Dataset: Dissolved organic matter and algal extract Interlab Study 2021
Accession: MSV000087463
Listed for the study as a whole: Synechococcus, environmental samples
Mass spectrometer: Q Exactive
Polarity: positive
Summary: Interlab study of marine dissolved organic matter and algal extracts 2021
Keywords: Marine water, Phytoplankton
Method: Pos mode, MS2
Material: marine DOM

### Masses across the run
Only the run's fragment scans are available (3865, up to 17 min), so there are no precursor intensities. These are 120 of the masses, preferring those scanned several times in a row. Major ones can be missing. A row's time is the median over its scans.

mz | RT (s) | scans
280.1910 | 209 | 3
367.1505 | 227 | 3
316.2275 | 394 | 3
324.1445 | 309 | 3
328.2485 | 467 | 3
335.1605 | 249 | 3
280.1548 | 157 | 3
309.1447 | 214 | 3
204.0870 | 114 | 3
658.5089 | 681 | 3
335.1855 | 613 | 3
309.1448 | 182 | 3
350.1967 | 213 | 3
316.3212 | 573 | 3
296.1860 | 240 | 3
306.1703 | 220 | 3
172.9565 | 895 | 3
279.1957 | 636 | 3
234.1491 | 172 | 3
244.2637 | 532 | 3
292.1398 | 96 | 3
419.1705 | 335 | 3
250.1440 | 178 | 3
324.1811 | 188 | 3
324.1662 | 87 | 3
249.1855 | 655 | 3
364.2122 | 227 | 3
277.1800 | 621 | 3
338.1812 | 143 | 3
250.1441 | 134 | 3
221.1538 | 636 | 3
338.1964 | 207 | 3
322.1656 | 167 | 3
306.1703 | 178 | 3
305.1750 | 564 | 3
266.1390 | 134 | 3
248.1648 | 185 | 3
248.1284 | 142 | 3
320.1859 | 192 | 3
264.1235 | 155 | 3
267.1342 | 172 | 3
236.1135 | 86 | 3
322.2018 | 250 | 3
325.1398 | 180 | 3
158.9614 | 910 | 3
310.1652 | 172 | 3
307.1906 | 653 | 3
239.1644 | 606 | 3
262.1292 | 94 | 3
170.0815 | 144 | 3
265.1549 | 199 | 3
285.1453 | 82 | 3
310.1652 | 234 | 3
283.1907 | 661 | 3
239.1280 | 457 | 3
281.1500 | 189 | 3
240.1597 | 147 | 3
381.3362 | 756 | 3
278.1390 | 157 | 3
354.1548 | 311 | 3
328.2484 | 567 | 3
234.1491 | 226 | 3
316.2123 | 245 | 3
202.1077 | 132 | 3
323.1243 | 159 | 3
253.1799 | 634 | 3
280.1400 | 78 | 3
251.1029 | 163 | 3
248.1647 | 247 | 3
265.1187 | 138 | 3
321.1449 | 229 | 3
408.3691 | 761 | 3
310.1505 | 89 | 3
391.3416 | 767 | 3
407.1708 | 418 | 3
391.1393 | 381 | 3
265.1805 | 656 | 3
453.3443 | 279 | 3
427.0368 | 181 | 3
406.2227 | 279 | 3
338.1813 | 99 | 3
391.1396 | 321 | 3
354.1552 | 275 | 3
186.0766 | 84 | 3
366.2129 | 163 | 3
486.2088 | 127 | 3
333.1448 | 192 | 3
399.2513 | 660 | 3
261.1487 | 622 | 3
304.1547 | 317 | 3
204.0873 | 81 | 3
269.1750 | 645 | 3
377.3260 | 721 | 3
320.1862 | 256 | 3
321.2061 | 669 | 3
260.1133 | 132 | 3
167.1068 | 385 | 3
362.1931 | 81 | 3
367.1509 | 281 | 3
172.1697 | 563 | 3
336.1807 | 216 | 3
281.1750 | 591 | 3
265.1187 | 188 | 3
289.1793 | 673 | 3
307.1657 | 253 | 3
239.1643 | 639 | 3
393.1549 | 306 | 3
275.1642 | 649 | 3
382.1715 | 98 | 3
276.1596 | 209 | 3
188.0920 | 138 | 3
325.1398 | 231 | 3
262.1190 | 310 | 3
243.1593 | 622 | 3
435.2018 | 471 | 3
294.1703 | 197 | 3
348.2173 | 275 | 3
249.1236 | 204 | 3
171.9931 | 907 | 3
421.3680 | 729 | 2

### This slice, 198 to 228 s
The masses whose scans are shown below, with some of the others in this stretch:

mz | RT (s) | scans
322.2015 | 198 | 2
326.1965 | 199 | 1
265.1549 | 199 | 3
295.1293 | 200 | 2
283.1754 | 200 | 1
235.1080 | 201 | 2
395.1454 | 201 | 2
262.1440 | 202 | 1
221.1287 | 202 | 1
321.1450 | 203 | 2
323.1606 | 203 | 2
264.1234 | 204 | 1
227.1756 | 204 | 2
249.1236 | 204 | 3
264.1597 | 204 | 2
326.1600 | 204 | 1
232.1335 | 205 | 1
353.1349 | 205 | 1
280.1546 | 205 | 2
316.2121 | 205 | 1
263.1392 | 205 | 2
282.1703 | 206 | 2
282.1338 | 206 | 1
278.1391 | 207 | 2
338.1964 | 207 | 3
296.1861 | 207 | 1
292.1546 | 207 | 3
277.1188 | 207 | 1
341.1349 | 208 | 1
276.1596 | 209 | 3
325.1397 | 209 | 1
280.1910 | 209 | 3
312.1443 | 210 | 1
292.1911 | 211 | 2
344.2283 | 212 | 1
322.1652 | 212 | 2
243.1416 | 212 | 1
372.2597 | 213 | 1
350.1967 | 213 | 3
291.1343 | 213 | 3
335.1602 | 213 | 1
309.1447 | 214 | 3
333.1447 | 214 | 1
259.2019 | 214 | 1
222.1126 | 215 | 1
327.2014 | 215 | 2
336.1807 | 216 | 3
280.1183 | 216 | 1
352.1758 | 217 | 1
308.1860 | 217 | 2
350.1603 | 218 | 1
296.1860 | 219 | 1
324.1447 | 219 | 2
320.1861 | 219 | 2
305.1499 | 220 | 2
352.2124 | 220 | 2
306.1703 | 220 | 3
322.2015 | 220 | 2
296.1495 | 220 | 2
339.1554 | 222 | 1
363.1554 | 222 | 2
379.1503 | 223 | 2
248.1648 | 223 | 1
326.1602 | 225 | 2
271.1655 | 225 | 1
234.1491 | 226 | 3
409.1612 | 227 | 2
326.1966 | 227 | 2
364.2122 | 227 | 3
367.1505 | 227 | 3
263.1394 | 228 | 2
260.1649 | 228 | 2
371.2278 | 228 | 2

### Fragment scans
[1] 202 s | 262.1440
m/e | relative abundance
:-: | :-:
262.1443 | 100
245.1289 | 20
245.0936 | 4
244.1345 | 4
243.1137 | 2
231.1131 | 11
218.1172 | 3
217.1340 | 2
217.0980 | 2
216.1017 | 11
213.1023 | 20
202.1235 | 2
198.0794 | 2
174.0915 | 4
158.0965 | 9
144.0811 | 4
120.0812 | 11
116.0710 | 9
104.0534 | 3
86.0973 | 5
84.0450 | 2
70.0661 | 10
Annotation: Ion formula probably C15H20NO3+. Confidence 0.72.
Fragment ions:
- 262.1443 C15H20NO3+ (precursor)
- 244.1345 C15H18NO2+ (loss of H2O)
- 218.1172 C13H16NO2+ (loss of C2H4O)
- 216.1017 C13H14NO2+ (loss of C2H6O)
- 202.1235 C13H16NO+ (loss of C2H4O2)
- 174.0915 C11H12NO+ (loss of C4H8O2)
- 158.0965 C11H12N+
- 144.0811 C10H10N+
- 120.0812 C8H10N+
- 116.0710 C5H10NO2+
- 86.0973 C5H12N+
- 84.0450 C4H6NO+
- 70.0661 C4H8N+

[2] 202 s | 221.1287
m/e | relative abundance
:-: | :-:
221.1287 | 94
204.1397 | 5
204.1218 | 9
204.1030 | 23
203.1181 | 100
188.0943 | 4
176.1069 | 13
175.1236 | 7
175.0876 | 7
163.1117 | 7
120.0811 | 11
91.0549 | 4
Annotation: Composition C12H17N2O2+; not identified further. Confidence 0.99.
Fragment ions:
- 221.1287 C12H17N2O2+ (precursor)
- 204.1030 C12H14NO2+ (loss of NH3)
- 203.1181 C12H15N2O+ (loss of H2O)
- 176.1069 C11H14NO+ (loss of CH3NO)
- 175.1236 C11H15N2+ (loss of CH2O2)
- 175.0876 C10H11N2O+ (loss of C2H6O)
- 163.1117 C11H15O+ (loss of CH2N2O)
- 120.0811 C8H10N+
- 91.0549 C7H7+

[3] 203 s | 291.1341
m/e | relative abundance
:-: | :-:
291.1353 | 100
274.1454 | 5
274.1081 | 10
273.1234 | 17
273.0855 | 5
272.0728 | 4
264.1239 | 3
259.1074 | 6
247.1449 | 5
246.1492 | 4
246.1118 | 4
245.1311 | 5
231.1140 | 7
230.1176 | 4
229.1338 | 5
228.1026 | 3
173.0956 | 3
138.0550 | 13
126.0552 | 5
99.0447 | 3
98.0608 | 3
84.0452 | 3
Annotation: Composition C15H19N2O4+; not identified further. Confidence 0.99.
Fragment ions:
- 291.1353 C15H19N2O4+ (precursor)
- 274.1081 C15H16NO4+ (loss of NH3)
- 273.1234 C15H17N2O3+ (loss of H2O)
- 264.1239 C14H18NO4+ (loss of HCN)
- 259.1074 C14H15N2O3+ (loss of CH4O)
- 247.1449 C14H19N2O2+ (loss of CO2)
- 231.1140 C13H15N2O2+ (loss of C2H4O2)
- 230.1176 C14H16NO2+ (loss of CH3NO2)
- 229.1338 C14H17N2O+ (loss of CH2O3)
- 228.1026 C14H14NO2+ (loss of CH5NO2)
- 138.0550 C7H8NO2+
- 126.0552 C6H8NO2+
- 99.0447 C5H7O2+
- 98.0608 C5H8NO+
- 84.0452 C4H6NO+

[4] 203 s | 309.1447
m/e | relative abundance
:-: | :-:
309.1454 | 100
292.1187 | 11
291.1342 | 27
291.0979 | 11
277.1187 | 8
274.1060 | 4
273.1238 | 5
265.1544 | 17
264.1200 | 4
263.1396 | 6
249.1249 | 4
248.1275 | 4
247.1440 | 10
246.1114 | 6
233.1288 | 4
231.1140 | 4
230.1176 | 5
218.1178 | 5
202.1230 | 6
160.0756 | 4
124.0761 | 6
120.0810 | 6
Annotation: Composition C15H21N2O5+; not identified further. Confidence 1.00.
Fragment ions:
- 309.1454 C15H21N2O5+ (precursor)
- 292.1187 C15H18NO5+ (loss of NH3)
- 291.1342 C15H19N2O4+ (loss of H2O)
- 277.1187 C14H17N2O4+ (loss of CH4O)
- 273.1238 C15H17N2O3+ (loss of 2 H2O)
- 265.1544 C14H21N2O3+ (loss of CO2)
- 263.1396 C14H19N2O3+ (loss of CH2O2)
- 249.1249 C13H17N2O3+ (loss of C2H4O2)
- 247.1440 C14H19N2O2+ (loss of CH2O3)
- 233.1288 C13H17N2O2+ (loss of C2H4O3)
- 231.1140 C13H15N2O2+ (loss of C2H6O3)
- 230.1176 C14H16NO2+ (loss of CH5NO3)
- 218.1178 C13H16NO2+ (loss of C2H5NO3)
- 202.1230 C13H16NO+
- 160.0756 C10H10NO+
- 124.0761 C7H10NO+
- 120.0810 C8H10N+

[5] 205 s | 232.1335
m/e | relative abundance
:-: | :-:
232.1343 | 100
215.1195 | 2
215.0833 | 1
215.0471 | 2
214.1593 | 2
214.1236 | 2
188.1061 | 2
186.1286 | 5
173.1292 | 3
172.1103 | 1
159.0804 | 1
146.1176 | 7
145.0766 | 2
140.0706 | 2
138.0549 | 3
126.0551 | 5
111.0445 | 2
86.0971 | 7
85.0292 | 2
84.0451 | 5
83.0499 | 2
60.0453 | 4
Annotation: Composition C14H18NO2+; not identified further. Confidence 0.99.
Fragment ions:
- 232.1343 C14H18NO2+ (precursor)
- 214.1236 C14H16NO+ (loss of H2O)
- 186.1286 C13H16N+ (loss of CH2O2)
- 159.0804 C11H11O+ (loss of C3H7NO)
- 140.0706 C7H10NO2+ (loss of C7H8)
- 138.0549 C7H8NO2+ (loss of C7H10)
- 126.0551 C6H8NO2+
- 111.0445 C6H7O2+
- 86.0971 C5H12N+
- 85.0292 C4H5O2+
- 84.0451 C4H6NO+
- 83.0499 C5H7O+
- 60.0453 C2H6NO+

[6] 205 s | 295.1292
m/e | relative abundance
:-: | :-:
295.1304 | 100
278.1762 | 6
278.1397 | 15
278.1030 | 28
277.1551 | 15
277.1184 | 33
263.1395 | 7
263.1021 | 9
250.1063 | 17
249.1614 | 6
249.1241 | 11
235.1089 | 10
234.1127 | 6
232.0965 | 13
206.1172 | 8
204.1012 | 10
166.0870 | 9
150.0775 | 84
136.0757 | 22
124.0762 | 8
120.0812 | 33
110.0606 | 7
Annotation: Composition C14H19N2O5+; not identified further. Confidence 1.00.
Fragment ions:
- 295.1304 C14H19N2O5+ (precursor)
- 278.1030 C14H16NO5+ (loss of NH3)
- 277.1184 C14H17N2O4+ (loss of H2O)
- 263.1021 C13H15N2O4+ (loss of CH4O)
- 249.1241 C13H17N2O3+ (loss of CH2O2)
- 235.1089 C12H15N2O3+ (loss of C2H4O2)
- 234.1127 C13H16NO3+ (loss of CH3NO2)
- 232.0965 C13H14NO3+ (loss of CH5NO2)
- 206.1172 C12H16NO2+ (loss of C2H3NO3)
- 166.0870 C9H12NO2+
- 150.0775 C5H12NO4+
- 136.0757 C8H10NO+
- 124.0762 C7H10NO+
- 120.0812 C8H10N+
- 110.0606 C6H8NO+

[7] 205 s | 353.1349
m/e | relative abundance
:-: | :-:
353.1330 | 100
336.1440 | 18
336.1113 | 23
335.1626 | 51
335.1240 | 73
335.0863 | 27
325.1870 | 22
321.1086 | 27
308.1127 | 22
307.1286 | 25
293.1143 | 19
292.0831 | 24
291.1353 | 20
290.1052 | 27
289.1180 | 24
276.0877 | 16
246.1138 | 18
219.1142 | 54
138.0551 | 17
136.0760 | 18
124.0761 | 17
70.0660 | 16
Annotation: Composition C16H21N2O7+; not identified further. Confidence 0.95.
Fragment ions:
- 353.1330 C16H21N2O7+ (precursor)
- 335.1240 C16H19N2O6+ (loss of H2O)
- 321.1086 C15H17N2O6+ (loss of CH4O)
- 308.1127 C15H18NO6+ (loss of CH3NO)
- 307.1286 C15H19N2O5+ (loss of CH2O2)
- 293.1143 C14H17N2O5+ (loss of C2H4O2)
- 292.0831 C14H14NO6+ (loss of C2H7NO)
- 291.1353 C15H19N2O4+ (loss of CH2O3)
- 289.1180 C15H17N2O4+ (loss of CH2O2 + H2O)
- 276.0877 C14H14NO5+ (loss of C2H7NO2)
- 246.1138 C14H16NO3+
- 219.1142 C12H15N2O2+
- 138.0551 C7H8NO2+
- 136.0760 C8H10NO+
- 124.0761 C7H10NO+
- 70.0660 C4H8N+

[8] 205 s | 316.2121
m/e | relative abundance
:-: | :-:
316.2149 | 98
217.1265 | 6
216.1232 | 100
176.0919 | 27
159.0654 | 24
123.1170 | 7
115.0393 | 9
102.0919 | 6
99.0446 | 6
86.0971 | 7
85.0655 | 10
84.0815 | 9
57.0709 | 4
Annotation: Tentatively COC(=O)CCC(=O)OCCN1C(C)(C)CC(O)CC1(C)C (C16H29NO5, [M+H]+). Confidence 0.63.
Fragment ions:
- 316.2149 C16H30NO5+ (precursor)
- 216.1232 C10H18NO4+
- 176.0919 C7H14NO4+
- 159.0654 C7H11O4+
- 123.1170 C9H15+
- 115.0393 C5H7O3+
- 102.0919 C5H12NO+
- 99.0446 C5H7O2+
- 86.0971 C5H12N+
- 85.0655 C5H9O+
- 84.0815 C5H10N+
- 57.0709 C4H9+
Possible structures for C16H29NO5 [M+H]+ (probability):
- 63% COC(=O)CCC(=O)OCCN1C(C)(C)CC(O)CC1(C)C
- 6% C=C(CC(=O)OC)OOCCN1C(C)(C)CC(O)CC1(C)C
- 3% COC(=O)CCC(=O)OCCN1C(C)(C)CCC(O)C1(C)C
- 28% none of these

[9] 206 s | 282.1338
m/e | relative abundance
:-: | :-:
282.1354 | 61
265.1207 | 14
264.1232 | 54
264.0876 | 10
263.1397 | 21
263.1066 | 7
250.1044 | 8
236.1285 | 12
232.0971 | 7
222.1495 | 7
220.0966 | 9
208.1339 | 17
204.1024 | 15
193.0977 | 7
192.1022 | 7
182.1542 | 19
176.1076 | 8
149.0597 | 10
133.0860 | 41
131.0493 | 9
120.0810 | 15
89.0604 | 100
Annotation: Likely formula C14H19NO5 ([M+H]+, ion C14H20NO5+). Confidence 0.98.
Fragment ions:
- 282.1354 C14H20NO5+ (precursor)
- 264.1232 C14H18NO4+ (loss of H2O)
- 236.1285 C13H18NO3+ (loss of CH2O2)
- 232.0971 C13H14NO3+
- 220.0966 C12H14NO3+ (loss of C2H6O2)
- 208.1339 C12H18NO2+ (loss of C2H2O3)
- 204.1024 C12H14NO2+ (loss of C2H6O3)
- 192.1022 C11H14NO2+ (loss of C3H6O3)
- 182.1542 C11H20NO+ (loss of C3O4)
- 176.1076 C11H14NO+
- 149.0597 C9H9O2+
- 131.0493 C9H7O+
- 120.0810 C8H10N+
- 89.0604 C4H9O2+

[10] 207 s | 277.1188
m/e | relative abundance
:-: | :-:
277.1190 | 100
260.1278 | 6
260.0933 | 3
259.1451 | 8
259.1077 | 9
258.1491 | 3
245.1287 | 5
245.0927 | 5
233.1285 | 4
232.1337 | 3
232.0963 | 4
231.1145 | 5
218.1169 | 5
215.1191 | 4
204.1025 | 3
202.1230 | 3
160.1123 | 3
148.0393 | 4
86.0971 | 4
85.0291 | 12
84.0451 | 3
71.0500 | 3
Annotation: Composition C14H17N2O4+; not identified further. Confidence 1.00.
Fragment ions:
- 277.1190 C14H17N2O4+ (precursor)
- 260.0933 C14H14NO4+ (loss of NH3)
- 259.1077 C14H15N2O3+ (loss of H2O)
- 245.0927 C13H13N2O3+ (loss of CH4O)
- 233.1285 C13H17N2O2+ (loss of CO2)
- 232.0963 C13H14NO3+ (loss of CH3NO)
- 231.1145 C13H15N2O2+ (loss of CH2O2)
- 215.1191 C13H15N2O+ (loss of CH2O3)
- 204.1025 C12H14NO2+ (loss of C2H3NO2)
- 202.1230 C13H16NO+ (loss of CHNO3)
- 160.1123 C11H14N+
- 148.0393 C8H6NO2+
- 86.0971 C5H12N+
- 85.0291 C4H5O2+
- 84.0451 C4H6NO+
- 71.0500 C4H7O+

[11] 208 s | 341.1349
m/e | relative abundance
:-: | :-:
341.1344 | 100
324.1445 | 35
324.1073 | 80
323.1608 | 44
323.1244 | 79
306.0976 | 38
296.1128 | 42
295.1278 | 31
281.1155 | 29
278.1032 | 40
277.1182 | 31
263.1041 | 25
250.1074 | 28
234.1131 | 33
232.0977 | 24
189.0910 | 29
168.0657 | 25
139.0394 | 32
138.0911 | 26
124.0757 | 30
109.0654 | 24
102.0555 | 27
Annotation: Composition C15H21N2O7+; not identified further. Confidence 0.99.
Fragment ions:
- 341.1344 C15H21N2O7+ (precursor)
- 324.1073 C15H18NO7+ (loss of NH3)
- 323.1244 C15H19N2O6+ (loss of H2O)
- 306.0976 C15H16NO6+ (loss of H2O + NH3)
- 296.1128 C14H18NO6+ (loss of CH3NO)
- 281.1155 C13H17N2O5+ (loss of C2H4O2)
- 278.1032 C14H16NO5+ (loss of CH5NO2)
- 277.1182 C14H17N2O4+ (loss of CH2O2 + H2O)
- 263.1041 C13H15N2O4+ (loss of C2H6O3)
- 250.1074 C13H16NO4+ (loss of C2H5NO3)
- 234.1131 C13H16NO3+
- 232.0977 C13H14NO3+
- 189.0910 C12H13O2+
- 168.0657 C8H10NO3+
- 139.0394 C7H7O3+
- 138.0911 C8H12NO+
- 124.0757 C7H10NO+
- 109.0654 C7H9O+
- 102.0555 C4H8NO2+

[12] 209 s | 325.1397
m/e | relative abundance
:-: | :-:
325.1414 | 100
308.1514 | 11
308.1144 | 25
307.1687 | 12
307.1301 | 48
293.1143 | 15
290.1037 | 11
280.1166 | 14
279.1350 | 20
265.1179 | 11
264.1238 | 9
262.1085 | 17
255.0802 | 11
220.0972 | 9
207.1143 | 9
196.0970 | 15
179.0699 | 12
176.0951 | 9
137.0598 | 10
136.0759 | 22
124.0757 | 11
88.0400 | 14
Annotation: Likely formula C15H20N2O6 ([M+H]+, ion C15H21N2O6+). Confidence 0.95.
Fragment ions:
- 325.1414 C15H21N2O6+ (precursor)
- 308.1144 C15H18NO6+ (loss of NH3)
- 307.1301 C15H19N2O5+ (loss of H2O)
- 293.1143 C14H17N2O5+ (loss of CH4O)
- 290.1037 C15H16NO5+ (loss of H2O + NH3)
- 279.1350 C14H19N2O4+ (loss of CH2O2)
- 265.1179 C13H17N2O4+ (loss of C2H4O2)
- 264.1238 C14H18NO4+ (loss of CH3NO2)
- 262.1085 C14H16NO4+ (loss of CH5NO2)
- 220.0972 C12H14NO3+
- 207.1143 C11H15N2O2+
- 196.0970 C10H14NO3+
- 176.0951 C10H12N2O+•
- 137.0598 C8H9O2+
- 136.0759 C8H10NO+
- 124.0757 C7H10NO+
- 88.0400 C3H6NO2+

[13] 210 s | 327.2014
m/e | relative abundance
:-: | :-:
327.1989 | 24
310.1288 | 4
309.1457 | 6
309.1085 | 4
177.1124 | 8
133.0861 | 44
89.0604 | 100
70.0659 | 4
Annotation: Likely heptaethylene glycol, OCCOCCOCCOCCOCCOCCOCCO (C14H30O8, [M+H]+). Confidence 0.83.
Fragment ions:
- 327.1989 C14H31O8+ (precursor)
- 177.1124 C8H17O4+ from *CCOCCOCCOCCO
- 89.0604 C4H9O2+ from *CCOCCO
Possible structures for C14H30O8 [M+H]+ (probability):
- 83% heptaethylene glycol, OCCOCCOCCOCCOCCOCCOCCO
- 17% none of these

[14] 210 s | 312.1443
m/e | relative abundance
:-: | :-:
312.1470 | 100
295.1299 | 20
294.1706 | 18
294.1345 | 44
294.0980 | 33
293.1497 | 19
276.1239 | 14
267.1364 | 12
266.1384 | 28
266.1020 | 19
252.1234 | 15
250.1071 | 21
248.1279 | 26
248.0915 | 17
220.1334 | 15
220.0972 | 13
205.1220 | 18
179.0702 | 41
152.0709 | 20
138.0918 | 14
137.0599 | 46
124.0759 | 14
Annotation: Likely formula C15H21NO6 ([M+H]+, ion C15H22NO6+). Confidence 0.94.
Fragment ions:
- 312.1470 C15H22NO6+ (precursor)
- 294.1345 C15H20NO5+ (loss of H2O)
- 276.1239 C15H18NO4+ (loss of 2 H2O)
- 266.1384 C14H20NO4+ (loss of CH2O2)
- 266.1020 C13H16NO5+ (loss of C2H6O)
- 252.1234 C13H18NO4+ (loss of C2H4O2)
- 250.1071 C13H16NO4+ (loss of C2H6O2)
- 248.1279 C14H18NO3+ (loss of CH2O2 + H2O)
- 248.0915 C13H14NO4+
- 220.1334 C13H18NO2+ (loss of C2H4O4)
- 220.0972 C12H14NO3+ (loss of C3H8O3)
- 205.1220 C13H17O2+
- 179.0702 C10H11O3+
- 152.0709 C8H10NO2+
- 138.0918 C8H12NO+
- 137.0599 C8H9O2+
- 124.0759 C7H10NO+

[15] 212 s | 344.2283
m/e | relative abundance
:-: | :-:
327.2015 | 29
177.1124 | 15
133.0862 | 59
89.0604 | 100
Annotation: Appears at about the same time as scan 13, and the two masses fit one molecule, C14H30O8, as [M+H]+ there and [M+NH4]+ here. [M+NH4]+ of C14H30O8: heptaethylene glycol, OCCOCCOCCOCCOCCOCCOCCO. Confidence 0.96. Likely class: Organooxygen compounds.
Fragment ions:
- 327.2015 C14H31O8+ (loss of NH3)
- 177.1124 C8H17O4+ from *CCOCCOCCOCCO
- 89.0604 C4H9O2+ from *CCOCCO
Possible structures for C14H30O8 [M+NH4]+ (probability):
- 96% heptaethylene glycol, OCCOCCOCCOCCOCCOCCOCCO
- 4% none of these

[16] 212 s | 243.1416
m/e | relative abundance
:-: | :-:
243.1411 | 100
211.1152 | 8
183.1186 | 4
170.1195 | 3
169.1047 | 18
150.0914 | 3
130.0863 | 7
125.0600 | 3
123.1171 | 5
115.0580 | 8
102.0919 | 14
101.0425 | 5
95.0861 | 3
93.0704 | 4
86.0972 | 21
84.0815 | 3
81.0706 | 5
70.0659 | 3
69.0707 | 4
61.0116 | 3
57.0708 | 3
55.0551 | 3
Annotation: Mass differences fit CH4O to 211.1152. Small ions: 123.1171 C9H15+, 102.0919 C5H12NO+, 95.0861 C7H11+, 93.0704 C7H9+, 86.0972 C5H12N+, 84.0815 C5H10N+, 81.0706 C6H9+, 70.0659 C4H8N+, 69.0707 C5H9+, 57.0708 C4H9+, 55.0551 C4H7+.

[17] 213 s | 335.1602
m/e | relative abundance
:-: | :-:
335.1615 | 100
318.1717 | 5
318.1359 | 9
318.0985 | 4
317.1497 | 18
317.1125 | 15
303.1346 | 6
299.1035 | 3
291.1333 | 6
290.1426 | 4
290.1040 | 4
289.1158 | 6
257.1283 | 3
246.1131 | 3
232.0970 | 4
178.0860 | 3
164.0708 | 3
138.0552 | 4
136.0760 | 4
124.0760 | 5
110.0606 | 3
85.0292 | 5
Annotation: Ion formula probably C17H23N2O5+. Confidence 0.75.
Fragment ions:
- 335.1615 C17H23N2O5+ (precursor)
- 318.1359 C17H20NO5+ (loss of NH3)
- 317.1497 C17H21N2O4+ (loss of H2O)
- 303.1346 C16H19N2O4+ (loss of CH4O)
- 291.1333 C15H19N2O4+ (loss of C2H4O)
- 290.1040 C15H16NO5+ (loss of C2H7N)
- 257.1283 C15H17N2O2+ (loss of C2H6O3)
- 246.1131 C14H16NO3+ (loss of C3H7NO2)
- 232.0970 C13H14NO3+
- 178.0860 C10H12NO2+
- 164.0708 C9H10NO2+
- 138.0552 C7H8NO2+
- 136.0760 C8H10NO+
- 124.0760 C7H10NO+
- 110.0606 C6H8NO+
- 85.0292 C4H5O2+

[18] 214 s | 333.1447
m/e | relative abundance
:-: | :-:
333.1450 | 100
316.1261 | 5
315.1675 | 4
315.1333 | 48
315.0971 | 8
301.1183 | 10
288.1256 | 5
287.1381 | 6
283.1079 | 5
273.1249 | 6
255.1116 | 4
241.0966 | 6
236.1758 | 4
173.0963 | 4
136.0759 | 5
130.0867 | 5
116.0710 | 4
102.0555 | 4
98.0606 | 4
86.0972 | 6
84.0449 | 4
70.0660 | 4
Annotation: The ion is best explained as C17H21N2O5+.
Fragment ions:
- 333.1450 C17H21N2O5+ (precursor)
- 315.1333 C17H19N2O4+ (loss of H2O)
- 301.1183 C16H17N2O4+ (loss of CH4O)
- 288.1256 C16H18NO4+ (loss of CH3NO)
- 283.1079 C16H15N2O3+
- 273.1249 C15H17N2O3+ (loss of C2H4O2)
- 241.0966 C14H13N2O2+ (loss of C3H8O3)
- 173.0963 C12H13O+
- 136.0759 C8H10NO+
- 130.0867 C6H12NO2+
- 116.0710 C5H10NO2+
- 102.0555 C4H8NO2+
- 98.0606 C5H8NO+
- 86.0972 C5H12N+
- 84.0449 C4H6NO+
- 70.0660 C4H8N+

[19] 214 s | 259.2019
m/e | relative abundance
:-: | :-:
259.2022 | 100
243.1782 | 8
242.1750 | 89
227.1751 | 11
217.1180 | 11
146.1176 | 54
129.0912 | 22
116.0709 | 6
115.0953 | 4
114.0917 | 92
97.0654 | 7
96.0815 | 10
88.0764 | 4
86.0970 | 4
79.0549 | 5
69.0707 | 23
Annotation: Likely formula C13H26N2O3 ([M+H]+, ion C13H27N2O3+). Confidence 0.97.
Fragment ions:
- 259.2022 C13H27N2O3+ (precursor)
- 242.1750 C13H24NO3+ (loss of NH3)
- 227.1751 C12H23N2O2+ (loss of CH4O)
- 146.1176 C7H16NO2+
- 129.0912 C7H13O2+
- 116.0709 C5H10NO2+
- 114.0917 C6H12NO+
- 97.0654 C6H9O+
- 96.0815 C6H10N+
- 88.0764 C4H10NO+
- 86.0970 C5H12N+
- 79.0549 C6H7+
- 69.0707 C5H9+
Possible structures for C13H26N2O3 [M+H]+ (probability):
- 14% methyl 6-(6-aminohexanoylamino)hexanoate, COC(=O)CCCCCNC(=O)CCCCCN (in silico)
- 86% none of these

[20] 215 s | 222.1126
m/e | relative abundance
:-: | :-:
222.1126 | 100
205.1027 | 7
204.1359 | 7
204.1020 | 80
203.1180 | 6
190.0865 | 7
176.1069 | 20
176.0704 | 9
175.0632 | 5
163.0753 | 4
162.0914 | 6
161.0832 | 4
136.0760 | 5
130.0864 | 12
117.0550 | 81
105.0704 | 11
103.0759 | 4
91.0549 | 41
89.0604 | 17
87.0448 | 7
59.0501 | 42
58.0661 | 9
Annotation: Composition C12H16NO3+; not identified further. Confidence 1.00.
Fragment ions:
- 222.1126 C12H16NO3+ (precursor)
- 204.1020 C12H14NO2+ (loss of H2O)
- 190.0865 C11H12NO2+ (loss of CH4O)
- 176.1069 C11H14NO+ (loss of CH2O2)
- 176.0704 C10H10NO2+ (loss of C2H6O)
- 163.0753 C10H11O2+ (loss of C2H5NO)
- 162.0914 C10H12NO+ (loss of C2H4O2)
- 136.0760 C8H10NO+ (loss of C4H6O2)
- 130.0864 C6H12NO2+ (loss of C6H4O)
- 117.0550 C5H9O3+
- 105.0704 C8H9+
- 103.0759 C5H11O2+
- 91.0549 C7H7+
- 87.0448 C4H7O2+
- 59.0501 C3H7O+
- 58.0661 C3H8N+

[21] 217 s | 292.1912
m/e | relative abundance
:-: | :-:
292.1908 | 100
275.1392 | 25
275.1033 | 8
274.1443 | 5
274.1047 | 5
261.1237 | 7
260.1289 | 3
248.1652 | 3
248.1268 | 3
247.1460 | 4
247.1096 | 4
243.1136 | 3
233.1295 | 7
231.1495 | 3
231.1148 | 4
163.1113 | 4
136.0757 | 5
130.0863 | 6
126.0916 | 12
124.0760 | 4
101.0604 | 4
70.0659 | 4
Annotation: Ion formula probably C17H26NO3+. This spectrum alone may not be enough to confirm it.

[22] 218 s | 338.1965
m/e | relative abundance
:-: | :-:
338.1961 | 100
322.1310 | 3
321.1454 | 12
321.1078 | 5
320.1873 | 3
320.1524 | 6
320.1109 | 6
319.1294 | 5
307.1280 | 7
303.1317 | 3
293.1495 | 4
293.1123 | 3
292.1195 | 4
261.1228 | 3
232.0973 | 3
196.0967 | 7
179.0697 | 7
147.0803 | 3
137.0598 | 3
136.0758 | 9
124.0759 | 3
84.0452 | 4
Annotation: This mass peaks at the same time as that of scan 8, and the two masses fit one molecule, C16H29NO5, as [M+H]+ there and [M+Na]+ here. Without that clue: Likely formula C18H27NO5 ([M+H]+, ion C18H28NO5+).

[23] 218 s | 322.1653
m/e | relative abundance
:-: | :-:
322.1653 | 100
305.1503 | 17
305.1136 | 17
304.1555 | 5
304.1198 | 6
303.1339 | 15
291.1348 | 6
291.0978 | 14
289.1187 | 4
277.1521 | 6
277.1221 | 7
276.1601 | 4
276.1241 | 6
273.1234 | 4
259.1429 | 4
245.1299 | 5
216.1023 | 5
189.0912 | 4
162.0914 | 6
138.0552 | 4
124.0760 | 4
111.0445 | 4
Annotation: Reads as metal adduct ion. Confidence 0.59.

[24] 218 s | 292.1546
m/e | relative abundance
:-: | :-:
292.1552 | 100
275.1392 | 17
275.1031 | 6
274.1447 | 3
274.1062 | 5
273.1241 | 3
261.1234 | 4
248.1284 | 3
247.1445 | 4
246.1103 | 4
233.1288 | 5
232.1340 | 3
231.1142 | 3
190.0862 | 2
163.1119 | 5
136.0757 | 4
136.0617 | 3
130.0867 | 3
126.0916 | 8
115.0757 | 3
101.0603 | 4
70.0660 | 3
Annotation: Likely formula C16H21NO4 ([M+H]+, ion C16H22NO4+). A better scan would help confirm this. Confidence 0.76.
Fragment ions:
- 292.1552 C16H22NO4+ (precursor)
- 274.1447 C16H20NO3+ (loss of H2O)
- 248.1284 C14H18NO3+ (loss of C2H4O)
- 232.1340 C14H18NO2+ (loss of C2H4O2)
- 190.0862 C11H12NO2+
- 163.1119 C11H15O+
- 136.0757 C8H10NO+
- 136.0617 C4H10NO4+
- 130.0867 C6H12NO2+
- 126.0916 C7H12NO+
- 115.0757 C6H11O2+
- 101.0603 C5H9O2+
- 70.0660 C4H8N+

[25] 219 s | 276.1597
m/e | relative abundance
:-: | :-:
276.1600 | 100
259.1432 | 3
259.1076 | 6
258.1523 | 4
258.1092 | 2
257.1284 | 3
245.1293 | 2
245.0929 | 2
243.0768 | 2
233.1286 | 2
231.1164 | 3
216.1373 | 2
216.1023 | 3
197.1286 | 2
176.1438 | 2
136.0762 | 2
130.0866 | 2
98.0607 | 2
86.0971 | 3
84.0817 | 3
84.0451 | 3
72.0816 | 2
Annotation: Likely formula C16H21NO3 ([M+H]+, ion C16H22NO3+). A better scan would help confirm this. Confidence 0.74.
Fragment ions:
- 276.1600 C16H22NO3+ (precursor)
- 216.1023 C13H14NO2+ (loss of C3H8O)
- 176.1438 C12H18N+
- 136.0762 C8H10NO+
- 130.0866 C6H12NO2+
- 98.0607 C5H8NO+
- 86.0971 C5H12N+
- 84.0817 C5H10N+
- 84.0451 C4H6NO+
- 72.0816 C4H10N+

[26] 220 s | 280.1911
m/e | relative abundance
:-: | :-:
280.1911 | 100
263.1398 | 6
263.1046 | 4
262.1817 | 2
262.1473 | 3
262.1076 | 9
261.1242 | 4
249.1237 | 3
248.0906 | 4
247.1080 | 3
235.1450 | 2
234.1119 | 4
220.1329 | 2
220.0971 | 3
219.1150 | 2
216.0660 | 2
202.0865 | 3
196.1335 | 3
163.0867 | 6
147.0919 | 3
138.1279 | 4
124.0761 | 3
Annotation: Ion formula probably C16H26NO3+. A better scan would help confirm this.

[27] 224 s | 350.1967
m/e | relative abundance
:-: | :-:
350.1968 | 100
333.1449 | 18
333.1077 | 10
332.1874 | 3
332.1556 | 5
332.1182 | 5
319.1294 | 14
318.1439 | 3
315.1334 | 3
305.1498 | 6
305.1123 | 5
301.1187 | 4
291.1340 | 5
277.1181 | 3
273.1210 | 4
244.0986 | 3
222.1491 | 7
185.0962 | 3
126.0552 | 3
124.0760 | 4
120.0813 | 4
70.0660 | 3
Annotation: Mass differences fit H2O to 332.1874. Small ions: 120.0813 C8H10N+, 70.0660 C4H8N+.

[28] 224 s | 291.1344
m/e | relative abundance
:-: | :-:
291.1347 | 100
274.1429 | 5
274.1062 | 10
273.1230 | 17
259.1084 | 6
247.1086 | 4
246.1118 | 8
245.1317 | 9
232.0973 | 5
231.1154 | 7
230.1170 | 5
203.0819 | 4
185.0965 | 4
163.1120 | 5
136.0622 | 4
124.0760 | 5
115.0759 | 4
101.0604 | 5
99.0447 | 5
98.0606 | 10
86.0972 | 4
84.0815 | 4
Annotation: Likely formula C15H18N2O4 ([M+H]+, ion C15H19N2O4+). Confidence 0.77.
Fragment ions:
- 291.1347 C15H19N2O4+ (precursor)
- 273.1230 C15H17N2O3+ (loss of H2O)
- 259.1084 C14H15N2O3+ (loss of CH4O)
- 247.1086 C13H15N2O3+ (loss of C2H4O)
- 232.0973 C13H14NO3+ (loss of C2H5NO)
- 203.0819 C11H11N2O2+ (loss of C4H8O2)
- 185.0965 C13H13O+
- 163.1120 C11H15O+
- 124.0760 C7H10NO+
- 115.0759 C6H11O2+
- 101.0604 C5H9O2+
- 99.0447 C5H7O2+
- 98.0606 C5H8NO+
- 86.0972 C5H12N+
- 84.0815 C5H10N+

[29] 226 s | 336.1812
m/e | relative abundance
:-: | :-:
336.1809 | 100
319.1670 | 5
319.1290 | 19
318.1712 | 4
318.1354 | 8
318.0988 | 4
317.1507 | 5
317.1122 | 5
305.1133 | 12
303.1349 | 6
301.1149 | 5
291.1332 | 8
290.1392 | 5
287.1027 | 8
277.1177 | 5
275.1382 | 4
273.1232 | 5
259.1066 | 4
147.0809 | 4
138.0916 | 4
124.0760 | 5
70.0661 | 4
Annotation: Mass differences fit H2O to 318.1712, C2H6O to 290.1392. Small ions: 70.0661 C4H8N+.

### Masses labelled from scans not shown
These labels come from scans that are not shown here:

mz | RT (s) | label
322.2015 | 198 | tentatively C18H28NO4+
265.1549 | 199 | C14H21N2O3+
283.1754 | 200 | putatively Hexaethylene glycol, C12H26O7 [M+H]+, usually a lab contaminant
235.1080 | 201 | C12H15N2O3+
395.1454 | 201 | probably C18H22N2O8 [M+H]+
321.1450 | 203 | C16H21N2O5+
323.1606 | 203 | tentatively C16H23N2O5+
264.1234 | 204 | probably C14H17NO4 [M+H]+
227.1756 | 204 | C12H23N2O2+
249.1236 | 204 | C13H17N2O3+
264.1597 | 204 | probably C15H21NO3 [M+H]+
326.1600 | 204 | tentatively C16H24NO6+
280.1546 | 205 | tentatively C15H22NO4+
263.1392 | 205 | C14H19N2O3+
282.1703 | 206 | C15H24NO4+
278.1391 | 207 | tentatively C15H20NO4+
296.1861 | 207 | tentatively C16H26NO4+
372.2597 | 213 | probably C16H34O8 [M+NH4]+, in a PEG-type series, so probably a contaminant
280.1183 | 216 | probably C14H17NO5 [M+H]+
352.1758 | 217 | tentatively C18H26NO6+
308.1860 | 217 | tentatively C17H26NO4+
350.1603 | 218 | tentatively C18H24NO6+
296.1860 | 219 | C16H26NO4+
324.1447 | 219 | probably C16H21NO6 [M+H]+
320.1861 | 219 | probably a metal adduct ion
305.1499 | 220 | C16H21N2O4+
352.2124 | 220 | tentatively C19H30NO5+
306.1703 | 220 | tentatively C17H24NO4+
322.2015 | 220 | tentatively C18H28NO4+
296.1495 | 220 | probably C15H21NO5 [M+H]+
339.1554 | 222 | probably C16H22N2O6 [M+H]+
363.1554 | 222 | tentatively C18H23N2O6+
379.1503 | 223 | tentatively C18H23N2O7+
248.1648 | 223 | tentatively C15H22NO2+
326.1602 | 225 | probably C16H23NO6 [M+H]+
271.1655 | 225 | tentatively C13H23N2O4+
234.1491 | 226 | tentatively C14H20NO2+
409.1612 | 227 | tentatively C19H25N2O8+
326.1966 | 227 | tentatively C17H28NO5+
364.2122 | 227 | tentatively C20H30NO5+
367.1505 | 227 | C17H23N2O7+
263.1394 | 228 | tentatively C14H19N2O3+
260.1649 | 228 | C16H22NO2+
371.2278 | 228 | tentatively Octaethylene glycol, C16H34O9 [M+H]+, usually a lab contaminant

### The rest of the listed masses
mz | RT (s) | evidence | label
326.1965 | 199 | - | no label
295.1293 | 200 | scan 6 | C14H19N2O5+
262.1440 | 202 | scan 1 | tentatively C15H20NO3+
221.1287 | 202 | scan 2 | C12H17N2O2+
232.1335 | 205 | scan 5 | C14H18NO2+
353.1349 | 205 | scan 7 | C16H21N2O7+
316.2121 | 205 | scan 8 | tentatively COC(=O)CCC(=O)OCCN1C(C)(C)CC(O)CC1(C)C, C16H29NO5 [M+H]+, usually a lab contaminant
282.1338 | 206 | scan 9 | probably C14H19NO5 [M+H]+
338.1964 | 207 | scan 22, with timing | probably C18H27NO5 [M+H]+, though it may just be [M+Na]+ of the molecule that gives 316.2121 (tentatively COC(=O)CCC(=O)OCCN1C(C)(C)CC(O)CC1(C)C), usually a lab contaminant
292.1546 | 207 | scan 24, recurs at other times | probably C16H21NO4 [M+H]+ (perhaps background, or a peak's tail)
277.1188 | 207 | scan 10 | C14H17N2O4+
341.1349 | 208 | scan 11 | C15H21N2O7+
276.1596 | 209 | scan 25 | probably C16H21NO3 [M+H]+
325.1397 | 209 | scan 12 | probably C15H20N2O6 [M+H]+
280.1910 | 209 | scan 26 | tentatively C16H26NO3+
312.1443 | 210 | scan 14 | probably C15H21NO6 [M+H]+
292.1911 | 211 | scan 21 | tentatively C17H26NO3+
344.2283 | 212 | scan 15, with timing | probably [M+NH4]+ of the molecule that gives 327.2014 (likely heptaethylene glycol), usually a lab contaminant
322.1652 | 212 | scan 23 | probably a metal adduct ion
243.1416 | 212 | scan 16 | no label
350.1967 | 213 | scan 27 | no label
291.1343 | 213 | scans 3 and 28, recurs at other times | probably C15H18N2O4 [M+H]+ (perhaps background, or a peak's tail)
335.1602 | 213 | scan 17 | tentatively C17H23N2O5+
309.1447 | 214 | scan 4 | C15H21N2O5+
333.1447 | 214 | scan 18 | C17H21N2O5+
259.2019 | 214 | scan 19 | probably C13H26N2O3 [M+H]+
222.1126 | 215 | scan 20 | C12H16NO3+
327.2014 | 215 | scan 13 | likely heptaethylene glycol, C14H30O8 [M+H]+, usually a lab contaminant
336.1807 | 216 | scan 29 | no label

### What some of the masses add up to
- At 215 s, 2 masses probably come from one molecule, likely heptaethylene glycol (C14H30O8), usually a lab contaminant: 327.2014 [M+H]+ and 344.2283 [M+NH4]+.